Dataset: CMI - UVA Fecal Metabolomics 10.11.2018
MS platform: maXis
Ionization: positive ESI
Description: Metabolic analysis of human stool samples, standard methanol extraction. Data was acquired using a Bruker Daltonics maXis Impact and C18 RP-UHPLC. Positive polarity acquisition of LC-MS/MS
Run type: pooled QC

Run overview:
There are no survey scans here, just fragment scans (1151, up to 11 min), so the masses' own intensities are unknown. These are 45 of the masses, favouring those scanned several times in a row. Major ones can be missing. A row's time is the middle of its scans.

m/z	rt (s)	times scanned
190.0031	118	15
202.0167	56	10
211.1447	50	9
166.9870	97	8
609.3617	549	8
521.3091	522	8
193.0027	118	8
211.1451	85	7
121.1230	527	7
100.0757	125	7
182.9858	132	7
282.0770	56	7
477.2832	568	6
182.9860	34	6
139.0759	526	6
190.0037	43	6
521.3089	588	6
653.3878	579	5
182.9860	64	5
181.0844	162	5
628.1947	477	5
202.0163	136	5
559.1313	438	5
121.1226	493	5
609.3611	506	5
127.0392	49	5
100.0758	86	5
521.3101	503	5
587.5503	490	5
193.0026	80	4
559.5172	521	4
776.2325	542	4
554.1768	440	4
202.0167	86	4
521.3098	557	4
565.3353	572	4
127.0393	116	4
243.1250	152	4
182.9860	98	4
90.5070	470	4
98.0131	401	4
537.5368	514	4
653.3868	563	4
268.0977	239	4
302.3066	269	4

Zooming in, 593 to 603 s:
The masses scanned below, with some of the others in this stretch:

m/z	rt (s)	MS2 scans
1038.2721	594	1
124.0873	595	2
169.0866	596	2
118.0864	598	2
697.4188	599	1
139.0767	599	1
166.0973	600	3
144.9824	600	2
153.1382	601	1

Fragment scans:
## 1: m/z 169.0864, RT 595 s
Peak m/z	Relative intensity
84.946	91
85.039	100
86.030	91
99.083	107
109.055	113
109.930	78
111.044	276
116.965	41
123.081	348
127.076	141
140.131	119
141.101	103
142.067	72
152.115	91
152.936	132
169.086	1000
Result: Ion C9H13O3+, likely [M+H]+ of C9H12O3; structure open.

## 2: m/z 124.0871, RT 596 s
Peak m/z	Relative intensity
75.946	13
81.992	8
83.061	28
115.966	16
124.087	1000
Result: The ion is C6H10N3+.

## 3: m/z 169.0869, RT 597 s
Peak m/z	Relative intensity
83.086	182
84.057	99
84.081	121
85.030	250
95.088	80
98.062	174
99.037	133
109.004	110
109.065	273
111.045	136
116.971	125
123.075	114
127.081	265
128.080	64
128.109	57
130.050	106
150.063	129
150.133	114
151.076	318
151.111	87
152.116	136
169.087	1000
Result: Precursor loses H2O to 151.076, C2H4O2 to 109.065, C3H2O3 to 83.086. No confident formula. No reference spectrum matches.

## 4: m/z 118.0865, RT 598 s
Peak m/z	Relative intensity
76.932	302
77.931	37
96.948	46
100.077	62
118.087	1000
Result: The ion is C5H12NO2+.

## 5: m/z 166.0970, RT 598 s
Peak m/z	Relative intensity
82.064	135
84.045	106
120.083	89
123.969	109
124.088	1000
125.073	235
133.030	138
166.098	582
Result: Ion C8H12N3O+, likely [M+H]+ of C8H11N3O; structure open. Confidence 0.83.
Annotated peaks: 166.098 = precursor; 124.088 = C6H10N3+ loss of C2H2O; 84.045 = C4H6NO+ loss of C4H6N2; 82.064 = C5H8N+ loss of C3H4N2O

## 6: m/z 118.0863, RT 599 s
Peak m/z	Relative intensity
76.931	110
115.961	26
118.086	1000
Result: Best ion formula, uncertain: C5H12NO2+. This scan alone may not settle the call.

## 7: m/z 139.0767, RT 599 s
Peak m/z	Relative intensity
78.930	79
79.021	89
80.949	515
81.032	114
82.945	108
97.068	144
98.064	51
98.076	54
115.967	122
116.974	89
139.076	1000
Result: Best ion formula, uncertain: C8H11O2+. This scan alone may not settle the call.

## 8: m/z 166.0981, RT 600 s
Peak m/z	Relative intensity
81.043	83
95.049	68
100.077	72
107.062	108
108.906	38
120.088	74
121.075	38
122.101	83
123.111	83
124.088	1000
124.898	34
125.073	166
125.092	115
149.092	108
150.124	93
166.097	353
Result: Best ion formula, uncertain: C8H12N3O+. This scan alone may not settle the call.

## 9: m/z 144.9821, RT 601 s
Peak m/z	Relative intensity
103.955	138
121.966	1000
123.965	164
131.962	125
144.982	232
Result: Likely inorganic or metal-containing ion. Confidence 0.80.

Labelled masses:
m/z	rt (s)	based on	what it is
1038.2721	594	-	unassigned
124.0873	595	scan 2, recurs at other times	probably C6H10N3+ (perhaps background, or a peak's tail)
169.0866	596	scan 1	probably C9H12O3 [M+H]+
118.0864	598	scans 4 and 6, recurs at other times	probably C5H12NO2+ (perhaps background, or a peak's tail)
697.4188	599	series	probably a PEG-type polymer or detergent, one of a series with steps of C2H4O
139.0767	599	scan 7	tentatively C8H11O2+
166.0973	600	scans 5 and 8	probably C8H11N3O [M+H]+
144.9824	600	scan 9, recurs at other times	probably an inorganic or metal-containing ion (perhaps background, or a peak's tail)
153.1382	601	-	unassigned